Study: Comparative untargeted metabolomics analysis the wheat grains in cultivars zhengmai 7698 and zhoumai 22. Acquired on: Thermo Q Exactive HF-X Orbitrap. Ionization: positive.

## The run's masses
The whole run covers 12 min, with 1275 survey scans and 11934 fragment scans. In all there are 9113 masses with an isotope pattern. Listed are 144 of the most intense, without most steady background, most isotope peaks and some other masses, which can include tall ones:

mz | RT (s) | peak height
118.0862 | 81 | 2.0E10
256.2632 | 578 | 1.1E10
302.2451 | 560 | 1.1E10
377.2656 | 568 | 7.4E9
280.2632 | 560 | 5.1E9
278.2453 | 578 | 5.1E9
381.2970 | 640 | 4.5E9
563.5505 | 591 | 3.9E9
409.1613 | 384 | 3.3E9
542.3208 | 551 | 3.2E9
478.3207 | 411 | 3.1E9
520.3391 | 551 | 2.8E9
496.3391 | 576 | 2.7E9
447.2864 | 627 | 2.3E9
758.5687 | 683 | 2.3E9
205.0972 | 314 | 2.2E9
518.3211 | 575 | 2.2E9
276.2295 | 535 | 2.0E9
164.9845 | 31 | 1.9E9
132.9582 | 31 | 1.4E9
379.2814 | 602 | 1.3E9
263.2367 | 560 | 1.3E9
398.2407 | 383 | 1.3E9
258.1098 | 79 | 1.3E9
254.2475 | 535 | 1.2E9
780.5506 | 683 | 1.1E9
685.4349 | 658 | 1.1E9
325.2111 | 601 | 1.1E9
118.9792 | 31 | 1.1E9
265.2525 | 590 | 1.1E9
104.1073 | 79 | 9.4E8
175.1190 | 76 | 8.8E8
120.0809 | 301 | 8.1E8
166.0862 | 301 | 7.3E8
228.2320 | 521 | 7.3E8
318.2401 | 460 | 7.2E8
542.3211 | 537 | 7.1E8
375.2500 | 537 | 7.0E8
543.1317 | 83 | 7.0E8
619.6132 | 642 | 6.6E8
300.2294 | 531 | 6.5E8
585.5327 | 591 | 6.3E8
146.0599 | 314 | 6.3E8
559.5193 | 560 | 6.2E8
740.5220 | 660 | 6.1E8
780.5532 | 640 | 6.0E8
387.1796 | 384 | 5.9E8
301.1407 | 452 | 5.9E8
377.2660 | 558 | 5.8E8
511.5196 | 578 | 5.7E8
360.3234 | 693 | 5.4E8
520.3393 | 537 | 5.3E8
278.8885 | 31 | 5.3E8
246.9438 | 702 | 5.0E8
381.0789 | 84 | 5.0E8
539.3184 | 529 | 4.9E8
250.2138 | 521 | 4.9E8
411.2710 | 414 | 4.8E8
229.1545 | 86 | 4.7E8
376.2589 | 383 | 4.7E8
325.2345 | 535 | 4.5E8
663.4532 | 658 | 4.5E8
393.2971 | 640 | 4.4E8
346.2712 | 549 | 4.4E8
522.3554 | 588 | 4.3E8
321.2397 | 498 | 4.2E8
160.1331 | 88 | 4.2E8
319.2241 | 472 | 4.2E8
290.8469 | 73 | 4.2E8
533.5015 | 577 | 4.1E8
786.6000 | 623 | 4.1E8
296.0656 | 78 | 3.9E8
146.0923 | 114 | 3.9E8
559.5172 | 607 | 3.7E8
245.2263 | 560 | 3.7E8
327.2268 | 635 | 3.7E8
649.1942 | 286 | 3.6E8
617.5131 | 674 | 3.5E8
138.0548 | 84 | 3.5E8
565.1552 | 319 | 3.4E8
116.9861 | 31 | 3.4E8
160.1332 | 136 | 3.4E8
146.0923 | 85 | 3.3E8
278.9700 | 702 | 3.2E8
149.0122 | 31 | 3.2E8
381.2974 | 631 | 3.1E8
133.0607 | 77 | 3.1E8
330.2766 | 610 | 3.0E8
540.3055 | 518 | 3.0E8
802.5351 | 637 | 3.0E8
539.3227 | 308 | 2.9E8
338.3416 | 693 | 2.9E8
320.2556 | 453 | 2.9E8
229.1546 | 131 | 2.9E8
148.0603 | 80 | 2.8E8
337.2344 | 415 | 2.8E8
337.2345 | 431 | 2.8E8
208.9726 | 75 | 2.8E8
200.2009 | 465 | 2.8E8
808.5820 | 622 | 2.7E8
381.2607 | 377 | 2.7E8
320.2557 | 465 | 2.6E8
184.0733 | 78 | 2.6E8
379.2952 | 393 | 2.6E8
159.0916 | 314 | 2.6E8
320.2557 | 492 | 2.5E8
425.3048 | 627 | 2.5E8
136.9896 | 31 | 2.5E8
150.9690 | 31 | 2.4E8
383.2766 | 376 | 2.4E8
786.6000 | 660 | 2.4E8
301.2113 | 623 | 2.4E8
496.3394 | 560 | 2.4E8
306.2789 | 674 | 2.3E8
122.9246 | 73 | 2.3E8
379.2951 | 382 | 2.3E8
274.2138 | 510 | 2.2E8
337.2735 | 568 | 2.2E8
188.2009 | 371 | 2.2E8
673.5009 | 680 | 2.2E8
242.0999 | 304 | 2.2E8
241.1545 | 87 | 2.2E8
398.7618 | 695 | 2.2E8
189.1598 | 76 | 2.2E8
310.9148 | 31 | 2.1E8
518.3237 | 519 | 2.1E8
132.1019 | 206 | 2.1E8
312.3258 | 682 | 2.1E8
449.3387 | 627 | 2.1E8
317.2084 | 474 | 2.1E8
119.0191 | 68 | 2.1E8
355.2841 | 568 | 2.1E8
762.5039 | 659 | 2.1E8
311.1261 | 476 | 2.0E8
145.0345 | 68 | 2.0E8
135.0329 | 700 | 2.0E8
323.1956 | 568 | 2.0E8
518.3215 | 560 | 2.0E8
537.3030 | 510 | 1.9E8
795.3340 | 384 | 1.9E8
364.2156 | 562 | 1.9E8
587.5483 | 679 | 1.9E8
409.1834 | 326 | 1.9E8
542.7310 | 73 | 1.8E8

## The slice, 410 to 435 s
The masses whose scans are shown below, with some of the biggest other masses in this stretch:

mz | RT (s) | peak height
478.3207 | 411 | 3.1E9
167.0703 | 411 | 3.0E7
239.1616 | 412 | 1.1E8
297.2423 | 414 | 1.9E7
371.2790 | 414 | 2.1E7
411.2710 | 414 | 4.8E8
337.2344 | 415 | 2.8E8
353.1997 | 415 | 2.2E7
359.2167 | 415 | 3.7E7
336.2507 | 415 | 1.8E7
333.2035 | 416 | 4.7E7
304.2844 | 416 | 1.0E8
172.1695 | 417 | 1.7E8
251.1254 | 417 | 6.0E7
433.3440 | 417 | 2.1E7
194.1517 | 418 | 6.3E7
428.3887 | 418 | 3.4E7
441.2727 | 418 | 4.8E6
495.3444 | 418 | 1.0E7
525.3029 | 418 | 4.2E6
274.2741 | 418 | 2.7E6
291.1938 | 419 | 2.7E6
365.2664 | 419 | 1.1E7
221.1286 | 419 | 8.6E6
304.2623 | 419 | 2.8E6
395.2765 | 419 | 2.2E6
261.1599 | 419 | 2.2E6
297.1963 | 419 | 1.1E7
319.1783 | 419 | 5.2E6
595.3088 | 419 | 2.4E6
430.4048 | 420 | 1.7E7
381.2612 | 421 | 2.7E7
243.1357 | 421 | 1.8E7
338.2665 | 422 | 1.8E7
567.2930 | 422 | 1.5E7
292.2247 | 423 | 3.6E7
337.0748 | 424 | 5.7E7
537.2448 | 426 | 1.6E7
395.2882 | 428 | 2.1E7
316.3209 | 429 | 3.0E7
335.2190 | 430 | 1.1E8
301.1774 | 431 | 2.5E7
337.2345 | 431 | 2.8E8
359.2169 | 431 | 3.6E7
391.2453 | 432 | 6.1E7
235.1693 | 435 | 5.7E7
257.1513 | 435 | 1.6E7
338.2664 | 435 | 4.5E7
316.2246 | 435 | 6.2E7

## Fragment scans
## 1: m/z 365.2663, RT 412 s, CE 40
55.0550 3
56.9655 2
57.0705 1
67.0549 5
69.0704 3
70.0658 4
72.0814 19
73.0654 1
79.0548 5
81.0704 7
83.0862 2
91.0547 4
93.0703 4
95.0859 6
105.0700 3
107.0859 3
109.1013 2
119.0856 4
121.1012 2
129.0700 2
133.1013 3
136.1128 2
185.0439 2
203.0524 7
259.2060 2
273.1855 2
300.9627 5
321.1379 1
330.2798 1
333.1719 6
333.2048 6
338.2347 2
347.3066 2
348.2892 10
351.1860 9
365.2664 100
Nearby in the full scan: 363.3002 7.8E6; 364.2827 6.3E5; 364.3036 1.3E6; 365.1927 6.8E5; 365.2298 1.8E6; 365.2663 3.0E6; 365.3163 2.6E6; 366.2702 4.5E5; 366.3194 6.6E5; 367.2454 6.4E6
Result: Low-mass fragments fit 136.1128 C9H14N+, 133.1013 C10H13+, 129.0700 C10H9+, 121.1012 C9H13+, 119.0856 C9H11+, 109.1013 C8H13+, 107.0859 C8H11+, 105.0700 C8H9+, 95.0859 C7H11+, 93.0703 C7H9+, 91.0547 C7H7+, 83.0862 C6H11+, 81.0704 C6H9+, 79.0548 C6H7+, 73.0654 C4H9O+, 72.0814 C4H10N+, 70.0658 C4H8N+, 69.0704 C5H9+, 67.0549 C5H7+, 57.0705 C4H9+, 55.0550 C4H7+. Often a marker: 91.0547 (benzyl or tropylium), 70.0658 (proline immonium); isomers are possible. Formula: undetermined. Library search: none. The spectrum may be mixed.

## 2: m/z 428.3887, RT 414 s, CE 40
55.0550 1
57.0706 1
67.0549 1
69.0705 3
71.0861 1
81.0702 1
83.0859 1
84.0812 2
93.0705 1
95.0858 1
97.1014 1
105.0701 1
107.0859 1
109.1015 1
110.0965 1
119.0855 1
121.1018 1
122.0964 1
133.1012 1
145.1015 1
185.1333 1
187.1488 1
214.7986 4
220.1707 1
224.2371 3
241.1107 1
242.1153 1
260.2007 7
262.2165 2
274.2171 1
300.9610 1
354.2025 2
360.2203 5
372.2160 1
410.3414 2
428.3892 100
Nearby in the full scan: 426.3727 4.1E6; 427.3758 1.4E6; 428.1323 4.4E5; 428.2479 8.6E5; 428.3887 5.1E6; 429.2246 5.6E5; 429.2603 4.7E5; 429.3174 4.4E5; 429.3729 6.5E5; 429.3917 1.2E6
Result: Tentative composition C29H50NO+. This scan alone may not settle the call.
Peaks:
  55.0550: C4H7+
  57.0706: C4H9+
  67.0549: C5H7+
  69.0705: C5H9+
  71.0861: C5H11+
  81.0702: C6H9+
  83.0859: C6H11+
  84.0812: C5H10N+
  93.0705: C7H9+
  95.0858: C7H11+
  97.1014: C7H13+
  105.0701: C8H9+
  107.0859: C8H11+
  109.1015: C8H13+
  110.0965: C7H12N+
  119.0855: C9H11+
  121.1018: C9H13+
  122.0964: C8H12N+
  133.1012: C10H13+
  145.1015: C11H13+
  185.1333: C14H17+
  187.1488: C14H19+
  220.1707: C14H22NO+
  224.2371: C15H30N+
  260.2007: C17H26NO+
  262.2165: C17H28NO+
  274.2171: C18H28NO+
  428.3892: C29H50NO+ precursor

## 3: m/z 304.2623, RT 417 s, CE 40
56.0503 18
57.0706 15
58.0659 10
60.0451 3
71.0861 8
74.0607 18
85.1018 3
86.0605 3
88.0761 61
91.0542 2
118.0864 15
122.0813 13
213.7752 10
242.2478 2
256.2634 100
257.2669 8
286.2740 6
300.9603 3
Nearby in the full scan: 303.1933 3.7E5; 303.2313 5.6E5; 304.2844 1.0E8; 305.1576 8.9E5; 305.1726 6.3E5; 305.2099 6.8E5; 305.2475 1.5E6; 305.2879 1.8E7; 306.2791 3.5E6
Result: Tentative composition C18H35NNaO+. Another ion of the same compound would help confirm this. The spectrum may be mixed.
Peaks:
  56.0503: C3H6N+
  57.0706: C4H9+
  58.0659: C3H8N+
  71.0861: C5H11+
  74.0607: C3H8NO+
  88.0761: C4H10NO+
  256.2634: C16H34NO+

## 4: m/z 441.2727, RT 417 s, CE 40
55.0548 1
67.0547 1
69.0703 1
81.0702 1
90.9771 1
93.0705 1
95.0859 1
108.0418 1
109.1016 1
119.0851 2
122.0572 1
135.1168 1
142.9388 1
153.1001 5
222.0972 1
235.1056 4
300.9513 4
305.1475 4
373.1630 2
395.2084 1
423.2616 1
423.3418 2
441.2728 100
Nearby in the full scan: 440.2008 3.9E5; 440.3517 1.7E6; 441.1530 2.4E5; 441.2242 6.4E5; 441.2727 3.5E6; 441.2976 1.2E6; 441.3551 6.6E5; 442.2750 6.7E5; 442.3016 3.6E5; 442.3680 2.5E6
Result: Low-mass fragments fit 135.1168 C10H15+, 109.1016 C8H13+, 95.0859 C7H11+, 93.0705 C7H9+, 81.0702 C6H9+, 69.0703 C5H9+, 67.0547 C5H7+, 55.0548 C4H7+. Ranked ion formulas (unconfirmed): C24H38N2NaO4+ 0.27. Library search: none.

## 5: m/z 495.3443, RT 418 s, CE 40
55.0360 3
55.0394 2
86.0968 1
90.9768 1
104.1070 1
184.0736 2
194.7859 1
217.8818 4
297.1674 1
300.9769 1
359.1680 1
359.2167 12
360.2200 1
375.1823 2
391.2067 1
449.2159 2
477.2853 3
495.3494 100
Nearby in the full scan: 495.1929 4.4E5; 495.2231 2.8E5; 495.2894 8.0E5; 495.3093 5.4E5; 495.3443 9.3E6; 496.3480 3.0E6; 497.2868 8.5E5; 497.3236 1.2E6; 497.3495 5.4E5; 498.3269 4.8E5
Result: Low-mass fragments fit 104.1070 C5H14NO+, 86.0968 C5H12N+. Formula: undetermined. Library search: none.

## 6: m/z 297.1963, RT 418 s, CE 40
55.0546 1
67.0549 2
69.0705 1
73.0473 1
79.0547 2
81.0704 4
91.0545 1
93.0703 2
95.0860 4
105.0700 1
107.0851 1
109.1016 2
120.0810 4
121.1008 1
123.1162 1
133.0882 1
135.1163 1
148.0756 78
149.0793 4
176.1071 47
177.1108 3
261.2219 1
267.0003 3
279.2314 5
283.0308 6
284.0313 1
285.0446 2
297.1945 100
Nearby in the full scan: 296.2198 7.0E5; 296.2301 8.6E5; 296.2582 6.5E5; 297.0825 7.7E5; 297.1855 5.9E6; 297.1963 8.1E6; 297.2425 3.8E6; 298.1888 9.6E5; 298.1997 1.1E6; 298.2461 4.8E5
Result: Ranked ion formulas (unconfirmed): C19H25N2O+ 0.66. Top candidate: [M+H]+ of C19H24N2O. Assuming C19H25N2O+: fragment formulas: 176.1071 C11H14NO+, 148.0756 C9H10NO+, 120.0810 C8H10N+, 95.0860 C7H11+, 81.0704 C6H9+. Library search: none. The spectrum may be mixed.

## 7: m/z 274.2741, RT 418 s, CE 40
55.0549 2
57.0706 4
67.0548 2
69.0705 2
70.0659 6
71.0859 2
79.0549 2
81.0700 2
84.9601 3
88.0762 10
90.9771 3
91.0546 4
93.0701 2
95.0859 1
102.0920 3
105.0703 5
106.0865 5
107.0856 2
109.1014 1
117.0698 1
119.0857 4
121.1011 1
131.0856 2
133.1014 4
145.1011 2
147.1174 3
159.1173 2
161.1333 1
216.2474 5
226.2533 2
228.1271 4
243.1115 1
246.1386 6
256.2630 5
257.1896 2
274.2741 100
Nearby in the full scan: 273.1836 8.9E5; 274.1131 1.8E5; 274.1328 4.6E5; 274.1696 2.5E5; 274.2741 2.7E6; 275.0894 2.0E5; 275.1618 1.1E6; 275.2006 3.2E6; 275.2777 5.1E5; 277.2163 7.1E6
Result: Ion formula C16H36NO2+; adduct and structure open.

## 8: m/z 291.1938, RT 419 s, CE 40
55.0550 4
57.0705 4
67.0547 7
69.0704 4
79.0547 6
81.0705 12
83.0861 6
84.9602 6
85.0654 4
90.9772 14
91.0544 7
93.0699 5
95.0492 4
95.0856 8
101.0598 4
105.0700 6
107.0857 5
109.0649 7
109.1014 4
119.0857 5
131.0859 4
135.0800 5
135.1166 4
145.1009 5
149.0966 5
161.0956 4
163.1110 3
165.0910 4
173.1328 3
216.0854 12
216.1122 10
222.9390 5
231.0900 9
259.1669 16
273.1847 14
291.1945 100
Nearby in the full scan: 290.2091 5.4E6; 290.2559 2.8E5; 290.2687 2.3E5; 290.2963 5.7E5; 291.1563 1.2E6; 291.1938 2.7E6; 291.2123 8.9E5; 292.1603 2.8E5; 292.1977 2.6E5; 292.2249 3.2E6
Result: Neutral losses: H2O to 273.1847. Low-mass fragments fit 145.1009 C11H13+, 135.1166 C10H15+, 119.0857 C9H11+, 109.1014 C8H13+, 109.0649 C7H9O+, 107.0857 C8H11+, 105.0700 C8H9+, 101.0598 C5H9O2+, 95.0856 C7H11+, 95.0492 C6H7O+, 93.0699 C7H9+, 91.0544 C7H7+, 85.0654 C5H9O+, 83.0861 C6H11+, 81.0705 C6H9+, 79.0547 C6H7+, 69.0704 C5H9+, 67.0547 C5H7+, 57.0705 C4H9+, 55.0550 C4H7+. Often a marker: 91.0544 (benzyl or tropylium); isomers are possible. Formula: undetermined. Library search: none. The spectrum may be mixed.

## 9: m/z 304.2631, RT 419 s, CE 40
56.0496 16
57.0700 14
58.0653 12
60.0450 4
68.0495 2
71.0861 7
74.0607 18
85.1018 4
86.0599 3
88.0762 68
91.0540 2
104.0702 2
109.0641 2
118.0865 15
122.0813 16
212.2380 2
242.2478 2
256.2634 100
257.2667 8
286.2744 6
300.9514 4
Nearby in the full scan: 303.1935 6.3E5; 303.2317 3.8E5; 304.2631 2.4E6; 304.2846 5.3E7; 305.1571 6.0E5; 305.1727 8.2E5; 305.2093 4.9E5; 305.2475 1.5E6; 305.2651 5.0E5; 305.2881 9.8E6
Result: Tentative composition C20H34NO+. The call may need more than this one scan. The spectrum may be mixed.

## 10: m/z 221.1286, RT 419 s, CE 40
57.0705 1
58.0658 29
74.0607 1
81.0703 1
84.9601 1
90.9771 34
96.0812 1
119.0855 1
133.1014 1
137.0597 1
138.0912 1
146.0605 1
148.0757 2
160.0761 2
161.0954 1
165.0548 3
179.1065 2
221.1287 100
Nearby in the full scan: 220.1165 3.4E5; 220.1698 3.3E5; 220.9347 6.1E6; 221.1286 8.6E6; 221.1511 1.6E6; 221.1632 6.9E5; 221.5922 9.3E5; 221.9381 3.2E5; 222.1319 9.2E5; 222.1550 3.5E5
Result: Ion formula C12H17N2O2+; adduct and structure open. The spectrum may be mixed.

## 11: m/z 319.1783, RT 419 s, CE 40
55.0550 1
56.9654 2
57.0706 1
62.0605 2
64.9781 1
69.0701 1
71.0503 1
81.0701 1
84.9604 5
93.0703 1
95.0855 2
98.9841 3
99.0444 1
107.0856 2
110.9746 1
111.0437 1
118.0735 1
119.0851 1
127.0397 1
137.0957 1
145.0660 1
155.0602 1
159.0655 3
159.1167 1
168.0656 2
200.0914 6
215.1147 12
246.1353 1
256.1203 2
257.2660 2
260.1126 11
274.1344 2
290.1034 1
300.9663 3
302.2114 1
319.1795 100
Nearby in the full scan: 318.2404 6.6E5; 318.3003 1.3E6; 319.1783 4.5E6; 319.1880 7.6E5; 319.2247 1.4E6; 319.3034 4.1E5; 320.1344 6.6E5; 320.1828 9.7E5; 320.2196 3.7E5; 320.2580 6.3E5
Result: Ion formula C19H24N2NaO+; adduct and structure open. Another ion of the same compound would help confirm this.

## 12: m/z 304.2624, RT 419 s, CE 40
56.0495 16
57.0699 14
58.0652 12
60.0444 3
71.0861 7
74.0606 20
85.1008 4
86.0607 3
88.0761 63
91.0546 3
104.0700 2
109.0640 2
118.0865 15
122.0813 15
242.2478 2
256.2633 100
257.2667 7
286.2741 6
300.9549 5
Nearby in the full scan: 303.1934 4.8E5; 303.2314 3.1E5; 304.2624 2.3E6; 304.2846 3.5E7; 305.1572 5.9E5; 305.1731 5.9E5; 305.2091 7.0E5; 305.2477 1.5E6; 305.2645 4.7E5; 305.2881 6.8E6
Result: Tentative composition C18H35NNaO+. Another ion of the same compound would help confirm this. The spectrum may be mixed.
Peaks:
  56.0495: C3H6N+
  57.0699: C4H9+
  58.0652: C3H8N+
  71.0861: C5H11+
  74.0606: C3H8NO+
  88.0761: C4H10NO+
  256.2633: C16H34NO+

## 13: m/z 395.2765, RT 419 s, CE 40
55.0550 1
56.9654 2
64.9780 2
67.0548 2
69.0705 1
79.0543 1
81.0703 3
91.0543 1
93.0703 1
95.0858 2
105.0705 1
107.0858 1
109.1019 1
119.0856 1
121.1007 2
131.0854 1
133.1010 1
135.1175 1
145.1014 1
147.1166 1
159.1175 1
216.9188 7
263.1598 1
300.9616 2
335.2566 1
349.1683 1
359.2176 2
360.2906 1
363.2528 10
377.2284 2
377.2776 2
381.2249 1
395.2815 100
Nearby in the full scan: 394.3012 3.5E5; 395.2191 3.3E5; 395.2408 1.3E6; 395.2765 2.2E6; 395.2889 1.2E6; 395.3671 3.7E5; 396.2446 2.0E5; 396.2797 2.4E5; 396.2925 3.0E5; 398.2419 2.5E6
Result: Low-mass fragments fit 159.1175 C12H15+, 145.1014 C11H13+, 135.1175 C10H15+, 133.1010 C10H13+, 131.0854 C10H11+, 119.0856 C9H11+, 109.1019 C8H13+, 107.0858 C8H11+, 105.0705 C8H9+, 95.0858 C7H11+, 93.0703 C7H9+, 91.0543 C7H7+, 81.0703 C6H9+, 79.0543 C6H7+, 69.0705 C5H9+, 67.0548 C5H7+, 55.0550 C4H7+. Formula: undetermined. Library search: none. The spectrum may be mixed.

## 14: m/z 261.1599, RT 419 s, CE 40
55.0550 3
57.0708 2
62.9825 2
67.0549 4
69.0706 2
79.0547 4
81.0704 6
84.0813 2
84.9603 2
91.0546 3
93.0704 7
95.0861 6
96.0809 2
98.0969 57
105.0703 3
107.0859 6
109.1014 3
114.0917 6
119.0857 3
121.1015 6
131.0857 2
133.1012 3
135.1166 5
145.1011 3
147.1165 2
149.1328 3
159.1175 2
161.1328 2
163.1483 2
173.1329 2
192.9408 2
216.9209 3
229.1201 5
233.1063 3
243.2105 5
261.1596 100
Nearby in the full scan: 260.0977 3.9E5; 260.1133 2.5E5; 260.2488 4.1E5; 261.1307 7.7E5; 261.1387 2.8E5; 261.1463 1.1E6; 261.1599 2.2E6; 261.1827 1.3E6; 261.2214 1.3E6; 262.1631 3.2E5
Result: Ion C15H21N2O2+, likely [M+H]+ of C15H20N2O2; structure open. The spectrum may be mixed.
Peaks:
  55.0550: C4H7+
  67.0549: C5H7+
  79.0547: C6H7+
  81.0704: C6H9+
  91.0546: C7H7+
  93.0704: C7H9+
  95.0861: C7H11+
  96.0809: C6H10N+
  98.0969: C6H12N+
  105.0703: C8H9+
  107.0859: C8H11+
  109.1014: C8H13+
  114.0917: C6H12NO+
  119.0857: C9H11+
  121.1015: C9H13+
  131.0857: C10H11+
  133.1012: C10H13+
  135.1166: C10H15+
  145.1011: C11H13+
  149.1328: C11H17+
  163.1483: C12H19+
  261.1596: C15H21N2O2+ precursor

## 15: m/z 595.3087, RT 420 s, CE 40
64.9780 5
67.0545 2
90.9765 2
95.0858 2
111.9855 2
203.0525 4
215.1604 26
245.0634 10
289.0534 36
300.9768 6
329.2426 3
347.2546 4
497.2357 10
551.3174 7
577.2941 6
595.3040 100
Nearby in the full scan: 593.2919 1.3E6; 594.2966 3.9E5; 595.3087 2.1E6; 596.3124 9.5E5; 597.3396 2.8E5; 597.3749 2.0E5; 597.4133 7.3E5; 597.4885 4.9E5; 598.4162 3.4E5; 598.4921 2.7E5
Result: Low-mass fragments fit 95.0858 C7H11+, 67.0545 C5H7+. Formula: undetermined. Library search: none.

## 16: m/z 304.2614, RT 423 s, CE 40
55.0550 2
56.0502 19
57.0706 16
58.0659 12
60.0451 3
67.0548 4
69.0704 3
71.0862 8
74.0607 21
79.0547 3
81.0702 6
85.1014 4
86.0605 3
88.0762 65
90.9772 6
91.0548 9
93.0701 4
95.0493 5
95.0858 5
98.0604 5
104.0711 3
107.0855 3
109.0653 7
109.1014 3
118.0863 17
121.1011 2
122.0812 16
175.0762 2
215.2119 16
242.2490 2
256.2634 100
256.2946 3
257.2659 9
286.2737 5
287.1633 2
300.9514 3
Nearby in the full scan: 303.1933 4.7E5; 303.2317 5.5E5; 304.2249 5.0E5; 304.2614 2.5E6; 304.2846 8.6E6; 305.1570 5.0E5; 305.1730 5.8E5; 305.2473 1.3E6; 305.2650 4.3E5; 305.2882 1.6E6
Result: Tentative composition C18H35NNaO+. Another ion of the same compound would help confirm this. The spectrum may be mixed.
Peaks:
  56.0502: C3H6N+
  57.0706: C4H9+
  58.0659: C3H8N+
  71.0862: C5H11+
  74.0607: C3H8NO+
  81.0702: C6H9+
  85.1014: C6H13+
  88.0762: C4H10NO+
  91.0548: C7H7+
  93.0701: C7H9+
  95.0493: C6H7O+
  95.0858: C7H11+
  98.0604: C5H8NO+
  109.0653: C7H9O+
  256.2634: C16H34NO+

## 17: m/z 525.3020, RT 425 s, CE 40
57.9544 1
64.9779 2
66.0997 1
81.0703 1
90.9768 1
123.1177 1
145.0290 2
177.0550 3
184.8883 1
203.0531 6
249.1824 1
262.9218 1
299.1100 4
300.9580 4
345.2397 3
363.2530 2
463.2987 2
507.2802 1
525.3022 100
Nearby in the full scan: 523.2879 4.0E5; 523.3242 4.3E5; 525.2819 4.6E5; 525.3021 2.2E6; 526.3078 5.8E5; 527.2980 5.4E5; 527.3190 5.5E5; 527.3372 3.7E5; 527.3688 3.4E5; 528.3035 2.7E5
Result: Neutral losses: C6H12O6 to 345.2397. Low-mass fragments fit 123.1177 C9H15+, 81.0703 C6H9+. Formula: undetermined. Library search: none.

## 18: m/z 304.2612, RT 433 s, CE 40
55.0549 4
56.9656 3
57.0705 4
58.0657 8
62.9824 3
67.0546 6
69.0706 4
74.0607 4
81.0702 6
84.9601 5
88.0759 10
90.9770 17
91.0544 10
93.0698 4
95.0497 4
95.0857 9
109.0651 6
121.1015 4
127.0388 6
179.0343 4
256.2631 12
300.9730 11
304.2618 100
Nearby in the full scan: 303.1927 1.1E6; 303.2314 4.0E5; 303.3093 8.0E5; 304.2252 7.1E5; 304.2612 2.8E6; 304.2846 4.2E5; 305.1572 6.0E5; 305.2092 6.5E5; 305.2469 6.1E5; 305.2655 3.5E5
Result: Ion formula C18H35NNaO+; adduct and structure open. Class: Fatty Acyls. Another ion of the same compound would help confirm this.
Peaks:
  55.0549: C4H7+
  57.0705: C4H9+
  58.0657: C3H8N+
  67.0546: C5H7+
  69.0706: C5H9+
  74.0607: C3H8NO+
  81.0702: C6H9+
  88.0759: C4H10NO+
  91.0544: C7H7+
  93.0698: C7H9+
  95.0497: C6H7O+
  95.0857: C7H11+
  109.0651: C7H9O+
  121.1015: C9H13+
  304.2618: C18H35NNaO+ precursor

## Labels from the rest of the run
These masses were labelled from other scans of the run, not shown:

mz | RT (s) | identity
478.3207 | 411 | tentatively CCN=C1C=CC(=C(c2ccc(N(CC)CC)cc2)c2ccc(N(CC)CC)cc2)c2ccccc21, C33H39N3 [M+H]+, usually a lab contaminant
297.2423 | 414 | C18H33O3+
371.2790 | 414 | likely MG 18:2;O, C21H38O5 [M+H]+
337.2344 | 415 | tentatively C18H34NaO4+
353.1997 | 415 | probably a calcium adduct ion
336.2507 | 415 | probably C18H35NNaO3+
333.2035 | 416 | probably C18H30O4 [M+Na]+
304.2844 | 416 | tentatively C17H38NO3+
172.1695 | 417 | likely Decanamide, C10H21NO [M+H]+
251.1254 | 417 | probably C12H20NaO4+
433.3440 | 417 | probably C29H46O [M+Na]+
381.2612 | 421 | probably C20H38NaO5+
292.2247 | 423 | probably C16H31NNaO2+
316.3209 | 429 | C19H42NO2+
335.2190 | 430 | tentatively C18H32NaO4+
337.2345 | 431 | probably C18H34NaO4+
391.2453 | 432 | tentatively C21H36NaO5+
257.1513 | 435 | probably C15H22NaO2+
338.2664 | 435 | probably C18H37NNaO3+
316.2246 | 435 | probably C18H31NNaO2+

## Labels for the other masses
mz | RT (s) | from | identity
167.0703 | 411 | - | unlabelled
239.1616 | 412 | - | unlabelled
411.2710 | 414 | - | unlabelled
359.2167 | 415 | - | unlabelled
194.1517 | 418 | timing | probably [M+Na]+ of the molecule that gives 172.1695 (likely Decanamide)
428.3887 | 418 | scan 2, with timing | probably [M+NH4]+ of the molecule that gives 433.3440 (C29H46O)
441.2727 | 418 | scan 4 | unlabelled
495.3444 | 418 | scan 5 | unlabelled
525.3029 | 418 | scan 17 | unlabelled
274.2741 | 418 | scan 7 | probably C16H36NO2+
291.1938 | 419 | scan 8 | unlabelled
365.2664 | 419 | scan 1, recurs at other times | unlabelled (perhaps background, or a peak's tail)
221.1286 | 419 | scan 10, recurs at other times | probably C12H17N2O2+ (the spectrum may be mixed) (perhaps background, or a peak's tail)
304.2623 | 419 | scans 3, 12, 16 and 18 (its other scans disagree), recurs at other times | tentatively C18H35NNaO+ (the spectrum may be mixed) (perhaps background, or a peak's tail)
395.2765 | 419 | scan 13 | unlabelled
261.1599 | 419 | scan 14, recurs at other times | probably C15H20N2O2 [M+H]+ (the spectrum may be mixed) (perhaps background, or a peak's tail)
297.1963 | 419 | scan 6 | unlabelled
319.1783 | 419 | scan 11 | probably C19H24N2NaO+
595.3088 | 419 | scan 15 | unlabelled
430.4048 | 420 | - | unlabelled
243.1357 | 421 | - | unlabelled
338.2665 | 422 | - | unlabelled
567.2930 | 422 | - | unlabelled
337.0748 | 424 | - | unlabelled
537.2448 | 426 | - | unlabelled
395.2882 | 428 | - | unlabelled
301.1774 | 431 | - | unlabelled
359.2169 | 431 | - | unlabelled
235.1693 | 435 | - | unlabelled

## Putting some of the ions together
- At 417 s, 2 masses probably come from one molecule, likely Decanamide (C10H21NO): 172.1695 [M+H]+ and 194.1517 [M+Na]+.
- At 417 s, 2 masses probably come from one molecule, C29H46O: 433.3440 [M+Na]+ and 428.3887 [M+NH4]+.